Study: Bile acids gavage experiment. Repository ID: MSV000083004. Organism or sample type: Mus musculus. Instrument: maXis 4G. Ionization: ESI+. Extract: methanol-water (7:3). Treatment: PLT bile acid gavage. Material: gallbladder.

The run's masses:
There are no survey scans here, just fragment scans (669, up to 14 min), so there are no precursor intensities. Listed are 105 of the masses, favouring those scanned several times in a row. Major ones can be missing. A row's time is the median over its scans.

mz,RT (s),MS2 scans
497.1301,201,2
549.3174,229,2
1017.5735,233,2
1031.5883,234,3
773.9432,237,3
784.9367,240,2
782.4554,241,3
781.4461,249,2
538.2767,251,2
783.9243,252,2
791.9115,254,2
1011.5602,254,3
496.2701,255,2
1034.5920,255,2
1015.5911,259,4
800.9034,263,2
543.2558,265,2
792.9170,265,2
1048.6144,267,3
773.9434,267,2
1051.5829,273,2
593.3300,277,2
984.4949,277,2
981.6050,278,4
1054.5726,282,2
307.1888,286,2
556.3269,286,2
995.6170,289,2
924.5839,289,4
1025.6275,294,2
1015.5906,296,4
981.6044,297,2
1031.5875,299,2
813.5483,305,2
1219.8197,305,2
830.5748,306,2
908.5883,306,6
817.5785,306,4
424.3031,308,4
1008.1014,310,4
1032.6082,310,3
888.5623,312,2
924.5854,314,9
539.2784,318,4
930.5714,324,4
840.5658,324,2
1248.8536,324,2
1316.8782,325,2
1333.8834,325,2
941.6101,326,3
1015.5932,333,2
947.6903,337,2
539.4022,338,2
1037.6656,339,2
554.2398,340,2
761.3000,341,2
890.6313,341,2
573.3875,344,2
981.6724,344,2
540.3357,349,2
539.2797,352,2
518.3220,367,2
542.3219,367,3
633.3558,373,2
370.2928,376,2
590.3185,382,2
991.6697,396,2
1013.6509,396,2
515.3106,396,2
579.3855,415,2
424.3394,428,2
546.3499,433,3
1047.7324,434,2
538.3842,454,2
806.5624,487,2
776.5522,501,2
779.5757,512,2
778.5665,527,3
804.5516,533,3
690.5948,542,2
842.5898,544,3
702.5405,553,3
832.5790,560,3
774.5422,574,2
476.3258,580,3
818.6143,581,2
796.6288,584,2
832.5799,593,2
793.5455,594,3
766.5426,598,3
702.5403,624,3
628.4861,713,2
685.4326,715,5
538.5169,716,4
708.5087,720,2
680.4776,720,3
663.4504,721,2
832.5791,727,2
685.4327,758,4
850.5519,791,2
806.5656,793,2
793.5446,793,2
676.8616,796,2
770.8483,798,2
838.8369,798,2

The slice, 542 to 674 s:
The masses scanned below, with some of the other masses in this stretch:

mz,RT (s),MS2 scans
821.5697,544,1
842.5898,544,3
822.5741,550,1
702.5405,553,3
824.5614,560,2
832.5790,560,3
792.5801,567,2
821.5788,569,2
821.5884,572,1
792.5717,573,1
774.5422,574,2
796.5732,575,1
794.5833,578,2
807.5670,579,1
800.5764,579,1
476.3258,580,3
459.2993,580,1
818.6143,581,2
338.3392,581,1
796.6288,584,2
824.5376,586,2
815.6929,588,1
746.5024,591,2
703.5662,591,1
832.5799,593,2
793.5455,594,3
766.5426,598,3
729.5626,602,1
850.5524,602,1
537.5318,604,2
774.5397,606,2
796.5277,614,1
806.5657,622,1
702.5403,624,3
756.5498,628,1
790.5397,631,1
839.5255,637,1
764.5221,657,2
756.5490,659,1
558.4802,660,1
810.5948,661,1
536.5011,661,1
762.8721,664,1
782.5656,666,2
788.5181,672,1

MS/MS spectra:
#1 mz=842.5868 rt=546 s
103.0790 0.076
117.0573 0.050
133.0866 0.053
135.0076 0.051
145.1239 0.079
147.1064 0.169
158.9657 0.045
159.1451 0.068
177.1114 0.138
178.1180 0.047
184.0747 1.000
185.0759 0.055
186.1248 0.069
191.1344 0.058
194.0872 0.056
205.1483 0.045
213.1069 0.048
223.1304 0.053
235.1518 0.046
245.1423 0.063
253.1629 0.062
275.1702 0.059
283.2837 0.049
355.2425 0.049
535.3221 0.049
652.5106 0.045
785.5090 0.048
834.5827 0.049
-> Ion formula probably C46H85NO10P+.

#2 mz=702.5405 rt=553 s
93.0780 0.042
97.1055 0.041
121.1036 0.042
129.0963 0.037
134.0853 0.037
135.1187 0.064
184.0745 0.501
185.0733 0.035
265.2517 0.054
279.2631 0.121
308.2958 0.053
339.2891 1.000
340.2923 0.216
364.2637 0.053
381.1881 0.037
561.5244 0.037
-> Composition C39H77NO7P+; not identified further. Confidence 1.00. Class: Glycerophospholipids.
Peaks: 364.2637 C25H34NO+; 339.2891 C21H39O3+; 308.2958 C20H38NO+; 184.0745 C5H15NO4P+

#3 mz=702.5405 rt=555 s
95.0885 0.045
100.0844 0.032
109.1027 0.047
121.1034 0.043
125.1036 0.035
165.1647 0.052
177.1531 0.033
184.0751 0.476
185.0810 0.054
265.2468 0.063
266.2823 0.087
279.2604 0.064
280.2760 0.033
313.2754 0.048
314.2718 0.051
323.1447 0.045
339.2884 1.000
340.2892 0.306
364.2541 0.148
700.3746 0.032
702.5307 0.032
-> Composition C39H77NO7P+; not identified further.

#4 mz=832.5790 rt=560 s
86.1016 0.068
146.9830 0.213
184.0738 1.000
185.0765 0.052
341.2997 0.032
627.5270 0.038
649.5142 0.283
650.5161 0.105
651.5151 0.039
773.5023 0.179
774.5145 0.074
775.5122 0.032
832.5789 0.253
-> Likely formula C48H82NO8P ([M+H]+, ion C48H83NO8P+). Confidence 0.90. Class: Glycerophospholipids. This scan alone may not settle the call.
Peaks: 832.5789 precursor; 184.0738 C5H15NO4P+

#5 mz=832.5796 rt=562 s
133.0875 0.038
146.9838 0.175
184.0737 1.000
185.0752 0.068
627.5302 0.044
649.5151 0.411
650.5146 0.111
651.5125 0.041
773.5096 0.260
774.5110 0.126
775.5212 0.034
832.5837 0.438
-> Ion formula probably C46H84NNaO8P+. Confidence 0.61. Class: Glycerophospholipids.
Peaks: 832.5837 precursor; 773.5096 C43H75NaO8P+ (loss of C3H9N); 649.5151 C41H70NaO4+; 146.9838 C4H4O4P+

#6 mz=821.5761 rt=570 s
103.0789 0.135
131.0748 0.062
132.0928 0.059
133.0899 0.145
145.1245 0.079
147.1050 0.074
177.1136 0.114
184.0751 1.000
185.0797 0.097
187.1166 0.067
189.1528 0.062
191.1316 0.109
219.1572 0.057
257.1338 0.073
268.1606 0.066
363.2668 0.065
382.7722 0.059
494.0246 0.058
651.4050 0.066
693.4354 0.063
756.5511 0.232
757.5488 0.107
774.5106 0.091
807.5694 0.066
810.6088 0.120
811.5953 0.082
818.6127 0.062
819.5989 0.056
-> Likely formula C46H78NO8P ([M+NH4]+, ion C46H82N2O8P+). Confidence 0.76. Class: Glycerophospholipids.
Peaks: 807.5694 C45H80N2O8P+ (loss of CH2); 757.5488 C41H78N2O8P+ (loss of C5H4); 651.4050 C36H60O8P+; 363.2668 C19H40O4P+; 184.0751 C12H10NO+

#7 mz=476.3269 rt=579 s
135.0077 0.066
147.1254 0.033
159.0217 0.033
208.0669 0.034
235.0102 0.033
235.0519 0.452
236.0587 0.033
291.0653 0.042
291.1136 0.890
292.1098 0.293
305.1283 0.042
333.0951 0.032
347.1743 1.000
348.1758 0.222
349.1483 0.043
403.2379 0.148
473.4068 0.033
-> Ion formula probably C28H47NO3P+. This scan alone may not settle the call.

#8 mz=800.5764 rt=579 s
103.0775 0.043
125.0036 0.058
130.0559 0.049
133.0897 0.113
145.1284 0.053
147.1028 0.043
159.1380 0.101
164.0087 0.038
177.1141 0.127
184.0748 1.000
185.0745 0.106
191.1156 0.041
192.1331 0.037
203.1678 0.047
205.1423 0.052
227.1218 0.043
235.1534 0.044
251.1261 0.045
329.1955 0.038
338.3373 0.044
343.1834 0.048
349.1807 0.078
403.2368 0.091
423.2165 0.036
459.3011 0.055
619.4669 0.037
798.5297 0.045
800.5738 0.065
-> Ion formula probably C44H83NO9P+.

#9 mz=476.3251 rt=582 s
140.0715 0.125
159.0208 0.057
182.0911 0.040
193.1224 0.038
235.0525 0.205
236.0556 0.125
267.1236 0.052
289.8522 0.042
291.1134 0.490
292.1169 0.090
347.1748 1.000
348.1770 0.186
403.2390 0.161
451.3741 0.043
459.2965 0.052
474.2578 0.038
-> Ion formula probably C28H47NO3P+. This scan alone may not settle the call.

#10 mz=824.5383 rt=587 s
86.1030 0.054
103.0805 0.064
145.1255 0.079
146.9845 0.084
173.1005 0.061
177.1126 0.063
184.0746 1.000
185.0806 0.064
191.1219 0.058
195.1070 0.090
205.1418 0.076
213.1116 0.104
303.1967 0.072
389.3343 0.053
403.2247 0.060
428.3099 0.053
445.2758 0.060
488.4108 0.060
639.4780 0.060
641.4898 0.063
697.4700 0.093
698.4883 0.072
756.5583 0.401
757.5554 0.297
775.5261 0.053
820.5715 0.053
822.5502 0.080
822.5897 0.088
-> Ion formula probably C45H79NO10P+. Confidence 0.80. Class: Glycerophospholipids.
Peaks: 641.4898 C37H70O6P+; 488.4108 C31H54NO3+; 445.2758 C30H37O3+; 403.2247 C20H36O6P+; 303.1967 C19H27O3+; 213.1116 C11H17O4+; 184.0746 C5H15NO4P+; 146.9845 C4H4O4P+

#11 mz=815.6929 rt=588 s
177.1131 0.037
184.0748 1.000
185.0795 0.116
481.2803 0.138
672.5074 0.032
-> sphingomyelin; SM 42:1;O2; C47H95N2O6P; [M+H]+.

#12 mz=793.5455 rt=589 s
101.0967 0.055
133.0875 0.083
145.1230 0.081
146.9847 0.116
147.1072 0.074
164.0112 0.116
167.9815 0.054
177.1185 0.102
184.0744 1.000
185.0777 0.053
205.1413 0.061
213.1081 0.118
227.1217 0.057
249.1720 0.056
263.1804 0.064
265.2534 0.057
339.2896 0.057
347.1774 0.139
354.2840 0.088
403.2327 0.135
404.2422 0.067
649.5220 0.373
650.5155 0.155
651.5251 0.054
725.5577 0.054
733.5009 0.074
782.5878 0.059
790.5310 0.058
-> Ion formula probably C44H78N2O8P+. Confidence 0.76.
Peaks: 339.2896 C21H39O3+; 265.2534 C18H33O+; 263.1804 C20H23+; 184.0744 C5H15NO4P+; 164.0112 C4H7NO4P+; 146.9847 C4H4O4P+; 145.1230 C8H17O2+; 101.0967 C6H13O+

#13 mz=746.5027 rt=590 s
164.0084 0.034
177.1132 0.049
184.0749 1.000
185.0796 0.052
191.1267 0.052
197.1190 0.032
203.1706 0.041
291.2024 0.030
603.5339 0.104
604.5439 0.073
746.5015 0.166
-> Ion formula probably C41H74NNaO7P+. Another ion of the same compound would help confirm this.

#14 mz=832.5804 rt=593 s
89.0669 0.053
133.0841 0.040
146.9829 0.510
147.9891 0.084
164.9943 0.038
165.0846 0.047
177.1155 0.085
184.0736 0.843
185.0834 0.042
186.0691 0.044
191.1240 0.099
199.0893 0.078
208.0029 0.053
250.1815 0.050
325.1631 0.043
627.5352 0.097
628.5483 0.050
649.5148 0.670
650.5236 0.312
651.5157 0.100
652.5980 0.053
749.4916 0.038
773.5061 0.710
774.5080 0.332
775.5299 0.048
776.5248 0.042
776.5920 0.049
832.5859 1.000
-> Ion formula probably C46H84NNaO8P+. Confidence 0.61. Class: Glycerophospholipids.
Peaks: 832.5859 precursor; 776.5920 C44H84NNaO6P+ (loss of C2O2); 776.5248 C42H76NNaO8P+ (loss of C4H8); 650.5236 C37H74NNaO4P+; 628.5483 C44H70NO+; 250.1815 C15H24NO2+; 177.1155 C11H15NO+•; 146.9829 C2H5NaO4P+

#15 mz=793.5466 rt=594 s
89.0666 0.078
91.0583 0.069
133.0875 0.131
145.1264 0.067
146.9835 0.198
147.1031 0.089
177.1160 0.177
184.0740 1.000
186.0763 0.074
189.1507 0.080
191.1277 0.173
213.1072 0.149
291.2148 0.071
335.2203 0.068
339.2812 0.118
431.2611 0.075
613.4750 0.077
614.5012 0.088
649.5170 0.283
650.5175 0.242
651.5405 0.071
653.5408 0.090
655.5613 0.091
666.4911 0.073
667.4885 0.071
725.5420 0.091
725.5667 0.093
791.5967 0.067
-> Ion formula probably C44H78N2O8P+. This scan alone may not settle the call. Confidence 0.70.
Peaks: 650.5175 C42H68NO4+; 191.1277 C9H19O4+; 184.0740 C5H15NO4P+; 146.9835 C4H4O4P+

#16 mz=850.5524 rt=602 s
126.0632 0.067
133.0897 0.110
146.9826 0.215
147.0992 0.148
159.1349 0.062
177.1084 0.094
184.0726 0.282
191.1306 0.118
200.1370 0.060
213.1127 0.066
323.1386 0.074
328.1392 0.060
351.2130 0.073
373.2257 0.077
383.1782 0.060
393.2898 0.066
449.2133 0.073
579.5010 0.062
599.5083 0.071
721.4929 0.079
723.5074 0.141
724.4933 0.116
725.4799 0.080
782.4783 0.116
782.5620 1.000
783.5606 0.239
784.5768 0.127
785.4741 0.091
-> Ion formula probably C45H82NNaO10P+. Another ion of the same compound would help confirm this.

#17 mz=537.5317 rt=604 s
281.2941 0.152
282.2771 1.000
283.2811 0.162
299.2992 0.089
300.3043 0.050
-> Composition C34H69N2O2+; not identified further. This scan alone may not settle the call.

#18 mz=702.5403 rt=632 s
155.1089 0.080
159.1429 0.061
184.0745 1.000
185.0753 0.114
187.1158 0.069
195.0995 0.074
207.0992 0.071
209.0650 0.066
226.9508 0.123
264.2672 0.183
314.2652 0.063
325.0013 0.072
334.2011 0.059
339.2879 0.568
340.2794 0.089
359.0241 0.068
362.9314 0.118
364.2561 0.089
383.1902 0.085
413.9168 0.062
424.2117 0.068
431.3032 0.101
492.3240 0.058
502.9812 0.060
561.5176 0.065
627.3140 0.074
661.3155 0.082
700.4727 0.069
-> Ion formula probably C39H77NO7P+. This scan alone may not settle the call.

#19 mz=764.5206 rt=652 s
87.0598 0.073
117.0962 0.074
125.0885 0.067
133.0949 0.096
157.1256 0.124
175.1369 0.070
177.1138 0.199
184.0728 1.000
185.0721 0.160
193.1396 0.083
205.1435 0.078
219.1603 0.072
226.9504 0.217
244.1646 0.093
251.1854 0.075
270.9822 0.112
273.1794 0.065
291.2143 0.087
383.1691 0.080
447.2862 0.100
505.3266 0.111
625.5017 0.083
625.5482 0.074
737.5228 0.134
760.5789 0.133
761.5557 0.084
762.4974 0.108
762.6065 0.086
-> Level 4: C43H75NO8P+.
Peaks: 447.2862 C23H44O6P+; 251.1854 C12H27O5+; 219.1603 C11H23O4+; 205.1435 C10H21O4+; 184.0728 C5H15NO4P+

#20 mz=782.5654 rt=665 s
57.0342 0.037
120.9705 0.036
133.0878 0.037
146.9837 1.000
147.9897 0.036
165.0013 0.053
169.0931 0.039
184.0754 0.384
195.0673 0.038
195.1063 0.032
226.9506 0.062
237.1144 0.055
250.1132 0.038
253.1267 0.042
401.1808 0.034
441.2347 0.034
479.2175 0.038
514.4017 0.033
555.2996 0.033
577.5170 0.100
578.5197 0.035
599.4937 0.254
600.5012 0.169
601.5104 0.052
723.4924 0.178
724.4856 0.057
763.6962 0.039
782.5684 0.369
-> Likely formula C42H82NO8P ([M+Na]+, ion C42H82NNaO8P+). Confidence 0.89. Class: Glycerophospholipids.
Peaks: 782.5684 precursor; 723.4924 C39H73NaO8P+ (loss of C3H9N); 577.5170 C35H70NaO4+; 184.0754 C12H10NO+; 146.9837 C4H4O4P+

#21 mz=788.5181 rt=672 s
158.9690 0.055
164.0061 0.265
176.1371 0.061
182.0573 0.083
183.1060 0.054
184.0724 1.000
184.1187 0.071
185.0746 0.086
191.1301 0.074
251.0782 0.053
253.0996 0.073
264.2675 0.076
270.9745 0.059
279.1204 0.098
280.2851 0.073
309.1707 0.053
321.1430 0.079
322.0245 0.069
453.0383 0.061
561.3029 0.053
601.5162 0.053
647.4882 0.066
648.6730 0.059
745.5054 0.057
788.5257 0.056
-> Precursor ion composition C45H75NO8P+; no structure assigned.
Peaks: 788.5257 precursor; 309.1707 C17H25O5+; 253.0996 C13H18O3P+; 182.0573 C5H13NO4P+; 158.9690 CH4O7P+

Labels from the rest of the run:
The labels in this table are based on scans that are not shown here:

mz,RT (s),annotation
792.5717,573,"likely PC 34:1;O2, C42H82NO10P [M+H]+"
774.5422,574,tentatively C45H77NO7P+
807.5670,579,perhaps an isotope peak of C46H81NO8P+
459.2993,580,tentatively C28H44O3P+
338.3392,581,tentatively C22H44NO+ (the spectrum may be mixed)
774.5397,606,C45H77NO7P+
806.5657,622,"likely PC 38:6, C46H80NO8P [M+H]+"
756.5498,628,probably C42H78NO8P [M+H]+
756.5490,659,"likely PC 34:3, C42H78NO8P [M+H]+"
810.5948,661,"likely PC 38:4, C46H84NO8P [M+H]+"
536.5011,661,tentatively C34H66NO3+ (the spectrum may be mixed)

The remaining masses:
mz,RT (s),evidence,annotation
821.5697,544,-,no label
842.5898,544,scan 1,tentatively C46H85NO10P+
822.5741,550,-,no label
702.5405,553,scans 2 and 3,C39H77NO7P+
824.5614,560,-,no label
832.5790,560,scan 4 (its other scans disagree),probably C48H82NO8P [M+H]+
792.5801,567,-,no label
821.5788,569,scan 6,probably C46H78NO8P [M+NH4]+
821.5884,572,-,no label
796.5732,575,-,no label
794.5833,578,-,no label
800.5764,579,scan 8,tentatively C44H83NO9P+
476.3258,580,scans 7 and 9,tentatively C28H47NO3P+
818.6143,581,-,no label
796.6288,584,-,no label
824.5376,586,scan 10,tentatively C45H79NO10P+
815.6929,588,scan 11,"SM 42:1;O2, C47H95N2O6P [M+H]+"
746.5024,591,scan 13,tentatively C41H74NNaO7P+
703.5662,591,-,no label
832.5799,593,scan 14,tentatively C46H84NNaO8P+
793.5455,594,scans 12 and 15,tentatively C44H78N2O8P+
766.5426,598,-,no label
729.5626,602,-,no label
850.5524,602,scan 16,tentatively C45H82NNaO10P+
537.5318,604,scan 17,probably C34H69N2O2+
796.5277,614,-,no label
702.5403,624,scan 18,tentatively C39H77NO7P+
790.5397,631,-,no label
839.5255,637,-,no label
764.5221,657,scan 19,C43H75NO8P+
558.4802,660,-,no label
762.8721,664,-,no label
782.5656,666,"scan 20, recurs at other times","probably C42H82NO8P [M+Na]+ (perhaps background, or a peak's tail)"
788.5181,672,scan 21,C45H75NO8P+